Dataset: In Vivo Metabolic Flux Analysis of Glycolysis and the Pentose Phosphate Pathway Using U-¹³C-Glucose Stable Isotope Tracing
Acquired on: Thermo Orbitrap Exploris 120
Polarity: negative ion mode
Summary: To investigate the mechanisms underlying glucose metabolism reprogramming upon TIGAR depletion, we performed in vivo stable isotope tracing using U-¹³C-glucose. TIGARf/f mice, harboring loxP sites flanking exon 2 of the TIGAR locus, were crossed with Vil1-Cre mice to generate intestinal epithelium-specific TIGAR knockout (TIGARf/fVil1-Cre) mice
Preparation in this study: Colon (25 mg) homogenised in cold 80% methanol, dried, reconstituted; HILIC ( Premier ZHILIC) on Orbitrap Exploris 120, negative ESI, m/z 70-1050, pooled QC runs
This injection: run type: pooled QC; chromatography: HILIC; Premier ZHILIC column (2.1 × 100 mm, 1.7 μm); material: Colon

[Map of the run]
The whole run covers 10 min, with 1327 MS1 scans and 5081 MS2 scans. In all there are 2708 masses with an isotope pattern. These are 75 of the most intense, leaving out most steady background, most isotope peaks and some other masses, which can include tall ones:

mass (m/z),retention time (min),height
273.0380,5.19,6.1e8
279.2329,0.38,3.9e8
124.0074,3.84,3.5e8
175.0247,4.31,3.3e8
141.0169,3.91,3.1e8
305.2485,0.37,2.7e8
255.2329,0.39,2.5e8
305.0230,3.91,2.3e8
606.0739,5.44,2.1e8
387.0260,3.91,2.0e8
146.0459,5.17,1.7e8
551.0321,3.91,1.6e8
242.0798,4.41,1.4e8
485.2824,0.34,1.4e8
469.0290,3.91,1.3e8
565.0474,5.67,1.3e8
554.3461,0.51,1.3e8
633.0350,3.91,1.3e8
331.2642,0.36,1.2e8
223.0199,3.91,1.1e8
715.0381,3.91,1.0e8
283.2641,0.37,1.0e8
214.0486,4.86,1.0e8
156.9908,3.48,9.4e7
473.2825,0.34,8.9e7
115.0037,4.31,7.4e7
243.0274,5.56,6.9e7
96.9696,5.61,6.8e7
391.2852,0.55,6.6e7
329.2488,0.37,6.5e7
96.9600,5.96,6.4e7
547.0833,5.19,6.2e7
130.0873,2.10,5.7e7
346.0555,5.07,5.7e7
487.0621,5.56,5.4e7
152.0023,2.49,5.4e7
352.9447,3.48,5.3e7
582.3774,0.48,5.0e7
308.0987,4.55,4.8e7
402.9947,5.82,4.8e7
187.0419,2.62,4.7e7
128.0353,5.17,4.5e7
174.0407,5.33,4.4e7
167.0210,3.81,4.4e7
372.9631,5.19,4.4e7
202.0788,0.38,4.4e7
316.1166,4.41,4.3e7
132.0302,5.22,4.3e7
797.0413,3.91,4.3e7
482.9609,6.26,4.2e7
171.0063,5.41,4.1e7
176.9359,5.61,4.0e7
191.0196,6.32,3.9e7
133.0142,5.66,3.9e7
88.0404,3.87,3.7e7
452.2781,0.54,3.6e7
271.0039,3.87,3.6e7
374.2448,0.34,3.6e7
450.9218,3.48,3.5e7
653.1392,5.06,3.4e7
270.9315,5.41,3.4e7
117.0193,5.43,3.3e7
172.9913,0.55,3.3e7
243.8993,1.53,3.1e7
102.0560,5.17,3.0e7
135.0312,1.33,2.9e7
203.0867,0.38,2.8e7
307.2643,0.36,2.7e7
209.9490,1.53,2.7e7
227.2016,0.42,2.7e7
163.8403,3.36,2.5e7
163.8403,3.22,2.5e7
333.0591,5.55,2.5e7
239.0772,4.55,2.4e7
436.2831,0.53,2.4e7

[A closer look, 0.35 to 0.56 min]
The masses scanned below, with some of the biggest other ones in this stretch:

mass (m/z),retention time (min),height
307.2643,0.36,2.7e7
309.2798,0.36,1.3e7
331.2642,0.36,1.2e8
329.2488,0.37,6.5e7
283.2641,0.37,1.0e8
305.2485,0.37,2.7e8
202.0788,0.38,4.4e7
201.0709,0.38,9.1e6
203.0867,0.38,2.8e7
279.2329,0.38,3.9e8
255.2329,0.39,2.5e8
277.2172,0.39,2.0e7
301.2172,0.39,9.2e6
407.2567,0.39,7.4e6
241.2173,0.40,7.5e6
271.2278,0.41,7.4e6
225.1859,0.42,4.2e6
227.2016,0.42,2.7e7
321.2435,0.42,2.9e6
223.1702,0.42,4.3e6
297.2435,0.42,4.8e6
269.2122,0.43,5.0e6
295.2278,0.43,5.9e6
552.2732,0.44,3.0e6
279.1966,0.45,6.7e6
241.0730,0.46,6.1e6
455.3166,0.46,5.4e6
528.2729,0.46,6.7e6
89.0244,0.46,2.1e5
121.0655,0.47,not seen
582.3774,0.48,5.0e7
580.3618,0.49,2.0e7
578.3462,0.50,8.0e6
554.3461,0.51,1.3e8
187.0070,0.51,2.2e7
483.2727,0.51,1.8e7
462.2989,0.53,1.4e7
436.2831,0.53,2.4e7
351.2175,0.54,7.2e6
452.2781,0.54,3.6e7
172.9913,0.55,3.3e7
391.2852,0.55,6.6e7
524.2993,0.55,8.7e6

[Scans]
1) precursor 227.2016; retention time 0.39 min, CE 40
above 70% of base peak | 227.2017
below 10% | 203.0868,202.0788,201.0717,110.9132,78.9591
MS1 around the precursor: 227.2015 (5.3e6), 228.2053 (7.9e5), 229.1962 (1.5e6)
Composition C14H27O2-; not identified further.

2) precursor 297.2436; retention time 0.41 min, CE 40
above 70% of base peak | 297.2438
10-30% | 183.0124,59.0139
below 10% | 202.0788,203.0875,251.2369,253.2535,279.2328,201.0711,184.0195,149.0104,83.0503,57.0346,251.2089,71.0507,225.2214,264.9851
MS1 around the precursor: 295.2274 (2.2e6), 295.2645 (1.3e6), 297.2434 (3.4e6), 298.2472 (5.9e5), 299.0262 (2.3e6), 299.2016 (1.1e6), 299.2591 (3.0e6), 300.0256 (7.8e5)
Neutral losses: H2O to 279.2328, CO2 to 253.2535. Fragments: 279.2328 C18H31O2-, 253.2535 C17H33O-, 83.0503 C5H7O-, 59.0139 C2H3O2-. Composition C18H33O3-; not identified further.

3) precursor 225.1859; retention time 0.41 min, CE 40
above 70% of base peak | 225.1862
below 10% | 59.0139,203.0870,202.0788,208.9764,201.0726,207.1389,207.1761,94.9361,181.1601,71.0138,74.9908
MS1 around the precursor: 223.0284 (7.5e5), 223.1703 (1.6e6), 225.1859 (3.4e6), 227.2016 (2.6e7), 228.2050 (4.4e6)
Neutral losses: H2O to 207.1761. Assigned product ions: 207.1761 C14H23O-, 59.0139 C2H3O2-. Ion C14H25O2-, likely [M-H]- of C14H26O2; structure open.

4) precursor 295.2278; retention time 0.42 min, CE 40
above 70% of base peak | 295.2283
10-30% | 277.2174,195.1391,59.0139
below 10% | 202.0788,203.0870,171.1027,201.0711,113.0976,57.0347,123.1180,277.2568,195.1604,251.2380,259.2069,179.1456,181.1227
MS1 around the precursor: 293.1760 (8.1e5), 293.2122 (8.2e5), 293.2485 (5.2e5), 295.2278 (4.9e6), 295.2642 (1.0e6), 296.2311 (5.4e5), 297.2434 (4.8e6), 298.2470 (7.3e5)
Neutral losses: H2O to 277.2174. Fragments: 277.2174 C18H29O2-, 195.1391 C12H19O2-, 171.1027 C9H15O3-, 59.0139 C2H3O2-. Ion C18H31O3-, likely [M-H]- of C18H32O3; structure open. Likely class: Fatty Acyls.

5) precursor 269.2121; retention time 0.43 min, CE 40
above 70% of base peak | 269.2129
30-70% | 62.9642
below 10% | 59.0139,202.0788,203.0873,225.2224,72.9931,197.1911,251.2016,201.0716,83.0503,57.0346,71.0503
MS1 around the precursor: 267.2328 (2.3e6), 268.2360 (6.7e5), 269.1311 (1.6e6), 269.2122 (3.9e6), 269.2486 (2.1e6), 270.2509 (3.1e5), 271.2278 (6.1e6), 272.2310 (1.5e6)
Fragments: 225.2224 C15H29O-, 72.9931 C2HO3-, 59.0139 C2H3O2-. Ion C16H29O3-, likely [M-H]- of C16H30O3; structure open.

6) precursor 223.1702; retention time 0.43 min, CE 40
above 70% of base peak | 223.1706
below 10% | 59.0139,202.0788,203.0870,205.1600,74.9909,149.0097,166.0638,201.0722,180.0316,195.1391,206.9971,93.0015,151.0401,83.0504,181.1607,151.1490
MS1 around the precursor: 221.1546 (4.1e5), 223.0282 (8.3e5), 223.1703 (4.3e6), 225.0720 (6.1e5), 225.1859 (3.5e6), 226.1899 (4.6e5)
Neutral losses: H2O to 205.1600, C2H4 to 195.1391. Assigned product ions: 205.1600 C14H21O-, 59.0139 C2H3O2-. Best ion formula, uncertain: C14H23O2-.

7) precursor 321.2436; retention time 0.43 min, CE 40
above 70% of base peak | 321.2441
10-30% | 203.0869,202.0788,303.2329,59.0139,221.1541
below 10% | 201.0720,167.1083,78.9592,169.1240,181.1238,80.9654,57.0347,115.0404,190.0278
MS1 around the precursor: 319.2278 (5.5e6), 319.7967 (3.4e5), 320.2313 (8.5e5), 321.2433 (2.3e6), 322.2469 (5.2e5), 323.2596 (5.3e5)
Neutral losses: H2O to 303.2329. Fragments: 303.2329 C20H31O2-, 221.1541 C14H21O2-, 181.1238 C11H17O2-, 169.1240 C10H17O2-, 167.1083 C10H15O2-, 59.0139 C2H3O2-. Composition C20H33O3-; not identified further.

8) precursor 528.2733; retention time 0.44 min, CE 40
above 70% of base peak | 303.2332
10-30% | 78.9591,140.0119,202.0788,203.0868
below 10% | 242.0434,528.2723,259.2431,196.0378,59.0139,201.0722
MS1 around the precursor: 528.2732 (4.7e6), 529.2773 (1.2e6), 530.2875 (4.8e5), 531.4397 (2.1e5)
Fragment formulas: 303.2332 C20H31O2-, 259.2431 C19H31-, 242.0434 C6H13NO7P-, 196.0378 C5H11NO5P-, 140.0119 C2H7NO4P-, 78.9591 O3P-. Ion C26H43NO8P-, likely [M-H]- of C26H44NO8P; structure open. Likely class: Glycerophospholipids.
Possible structures for C26H44NO8P [M-H]- (probability): CCCCCC=CCC=CCC=CCC=CCCCC(=O)OC(COC=O)COP(=O)(O)OCCN (in silico) (0.12) | CCCCCC=CCC=CCC=CCC=CCCCC(=O)OCC(COP(=O)(O)OCCN)OC=O (in silico) (0.06) | something else (0.82)

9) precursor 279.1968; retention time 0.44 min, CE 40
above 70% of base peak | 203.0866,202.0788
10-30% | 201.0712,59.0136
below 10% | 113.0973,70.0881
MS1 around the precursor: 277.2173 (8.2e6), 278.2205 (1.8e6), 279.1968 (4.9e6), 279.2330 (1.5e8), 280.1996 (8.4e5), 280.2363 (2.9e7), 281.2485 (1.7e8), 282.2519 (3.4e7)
By mass alone: 113.0973 C7H13O-, 59.0136 C2H3O2-. The spectrum may be mixed.

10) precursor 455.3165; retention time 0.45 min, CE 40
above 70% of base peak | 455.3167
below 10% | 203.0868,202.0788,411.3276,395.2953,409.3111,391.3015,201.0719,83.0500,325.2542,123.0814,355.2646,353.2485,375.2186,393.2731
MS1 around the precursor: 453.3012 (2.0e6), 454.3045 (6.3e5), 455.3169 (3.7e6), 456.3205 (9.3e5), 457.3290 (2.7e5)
Fragments: 411.3276 C28H43O2-, 409.3111 C28H41O2-, 395.2953 C27H39O2-. Composition C29H43O4-; not identified further.

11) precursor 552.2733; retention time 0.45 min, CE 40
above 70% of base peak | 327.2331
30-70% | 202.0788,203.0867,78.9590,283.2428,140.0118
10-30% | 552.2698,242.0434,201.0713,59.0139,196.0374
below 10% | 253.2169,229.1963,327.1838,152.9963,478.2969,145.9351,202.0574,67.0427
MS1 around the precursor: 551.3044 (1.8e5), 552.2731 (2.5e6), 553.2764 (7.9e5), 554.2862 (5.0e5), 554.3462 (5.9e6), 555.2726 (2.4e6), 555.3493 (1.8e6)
Ranked ion formulas (unconfirmed): C28H43NO8P- 0.88. If right, neutral C28H44NO8P, [M-H]-. Assuming C28H43NO8P-: assigned product ions: 327.2331 C22H31O2-, 283.2428 C21H31-, 242.0434 C6H13NO7P-, 140.0118 C2H7NO4P-, 78.9590 O3P-, 59.0139 C2H3O2-.

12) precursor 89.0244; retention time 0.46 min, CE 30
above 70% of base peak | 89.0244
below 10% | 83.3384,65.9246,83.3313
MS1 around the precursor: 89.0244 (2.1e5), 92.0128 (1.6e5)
Composition C3H5O3-; not identified further. This scan alone may not settle the call.

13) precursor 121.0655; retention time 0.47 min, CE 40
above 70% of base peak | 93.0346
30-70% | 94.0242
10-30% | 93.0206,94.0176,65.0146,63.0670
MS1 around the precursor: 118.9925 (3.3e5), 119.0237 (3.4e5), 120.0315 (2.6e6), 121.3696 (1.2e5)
Neutral losses: C2H4 to 93.0346. By mass alone: 93.0346 C6H5O-. Commonly read as 93.0346 (phenolate), though other structures fit.

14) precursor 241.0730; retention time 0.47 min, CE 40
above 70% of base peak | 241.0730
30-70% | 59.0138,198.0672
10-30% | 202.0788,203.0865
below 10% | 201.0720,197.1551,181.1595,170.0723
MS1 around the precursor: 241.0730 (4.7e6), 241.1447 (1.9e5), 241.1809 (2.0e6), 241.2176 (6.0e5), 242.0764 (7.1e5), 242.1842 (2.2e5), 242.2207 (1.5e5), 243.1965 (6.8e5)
Neutral losses: HNCO to 198.0672. Fragments: 198.0672 C11H8N3O-, 59.0138 C2H3O2-. Likely lumichrome, Cc1cc2nc3[nH]c(=O)[nH]c(=O)c3nc2cc1C (C12H10N4O2, [M-H]-). Likely class: Pteridines and derivatives.
Possible structures for C12H10N4O2 [M-H]- (probability): lumichrome, Cc1cc2nc3[nH]c(=O)[nH]c(=O)c3nc2cc1C (0.87) | 8-benzyl-3,7-dihydropurine-2,6-dione, O=c1[nH]c(=O)c2[nH]c(Cc3ccccc3)nc2[nH]1 (0.03) | something else (0.10)

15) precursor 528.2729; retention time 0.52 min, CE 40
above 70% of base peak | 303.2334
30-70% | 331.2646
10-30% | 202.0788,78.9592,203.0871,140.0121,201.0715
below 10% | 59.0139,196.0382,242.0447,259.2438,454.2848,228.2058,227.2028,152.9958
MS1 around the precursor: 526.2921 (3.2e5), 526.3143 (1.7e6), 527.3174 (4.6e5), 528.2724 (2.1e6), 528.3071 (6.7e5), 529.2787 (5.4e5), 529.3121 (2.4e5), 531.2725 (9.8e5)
Fragment formulas: 331.2646 C22H35O2-, 303.2334 C20H31O2-, 140.0121 C2H7NO4P-, 78.9592 O3P-. Best ion formula, uncertain: C26H43NO8P-.
Possible structures for C26H44NO8P [M-H]- (probability): CCCCCC=CCC=CCC=CCC=CCCCC(=O)OC(COC=O)COP(=O)(O)OCCN (in silico) (0.13) | CCCCCC=CCC=CCC=CCC=CCCCC(=O)OCC(COP(=O)(O)OCCN)OC=O (in silico) (0.03) | something else (0.84)

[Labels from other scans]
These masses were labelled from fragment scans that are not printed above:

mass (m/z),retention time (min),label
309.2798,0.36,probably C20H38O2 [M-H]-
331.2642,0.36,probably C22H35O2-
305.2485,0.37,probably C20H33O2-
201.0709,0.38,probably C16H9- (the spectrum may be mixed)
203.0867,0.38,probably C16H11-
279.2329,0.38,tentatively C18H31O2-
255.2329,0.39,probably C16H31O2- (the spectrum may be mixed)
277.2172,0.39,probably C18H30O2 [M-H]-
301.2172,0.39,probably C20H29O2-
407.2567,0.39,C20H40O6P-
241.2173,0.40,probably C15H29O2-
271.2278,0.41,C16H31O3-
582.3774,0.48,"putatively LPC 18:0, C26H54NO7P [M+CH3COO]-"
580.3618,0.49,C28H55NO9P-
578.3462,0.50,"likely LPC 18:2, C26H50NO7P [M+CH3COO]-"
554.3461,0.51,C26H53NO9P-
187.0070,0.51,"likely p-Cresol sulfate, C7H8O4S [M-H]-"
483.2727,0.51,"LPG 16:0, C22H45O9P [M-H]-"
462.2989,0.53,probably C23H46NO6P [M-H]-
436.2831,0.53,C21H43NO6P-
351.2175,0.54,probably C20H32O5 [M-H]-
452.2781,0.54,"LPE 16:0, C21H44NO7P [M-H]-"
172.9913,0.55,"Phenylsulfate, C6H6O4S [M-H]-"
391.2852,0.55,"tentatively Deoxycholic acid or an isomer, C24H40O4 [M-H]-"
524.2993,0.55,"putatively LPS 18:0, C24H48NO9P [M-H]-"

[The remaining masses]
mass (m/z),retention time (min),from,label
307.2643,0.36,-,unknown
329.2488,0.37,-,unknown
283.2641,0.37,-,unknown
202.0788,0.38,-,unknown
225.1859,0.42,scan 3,probably C14H26O2 [M-H]-
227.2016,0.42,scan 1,probably C14H27O2-
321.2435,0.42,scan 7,probably C20H33O3-
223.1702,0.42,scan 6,tentatively C14H23O2-
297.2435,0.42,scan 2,probably C18H33O3-
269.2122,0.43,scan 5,probably C16H30O3 [M-H]-
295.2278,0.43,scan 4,probably C18H32O3 [M-H]-
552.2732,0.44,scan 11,unknown
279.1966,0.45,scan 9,unknown
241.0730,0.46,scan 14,"likely lumichrome, C12H10N4O2 [M-H]-"
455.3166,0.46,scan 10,C29H43O4-
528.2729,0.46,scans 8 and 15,probably C26H44NO8P [M-H]-
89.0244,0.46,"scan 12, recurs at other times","probably C3H5O3- (perhaps background, or a peak's tail)"
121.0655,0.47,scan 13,unknown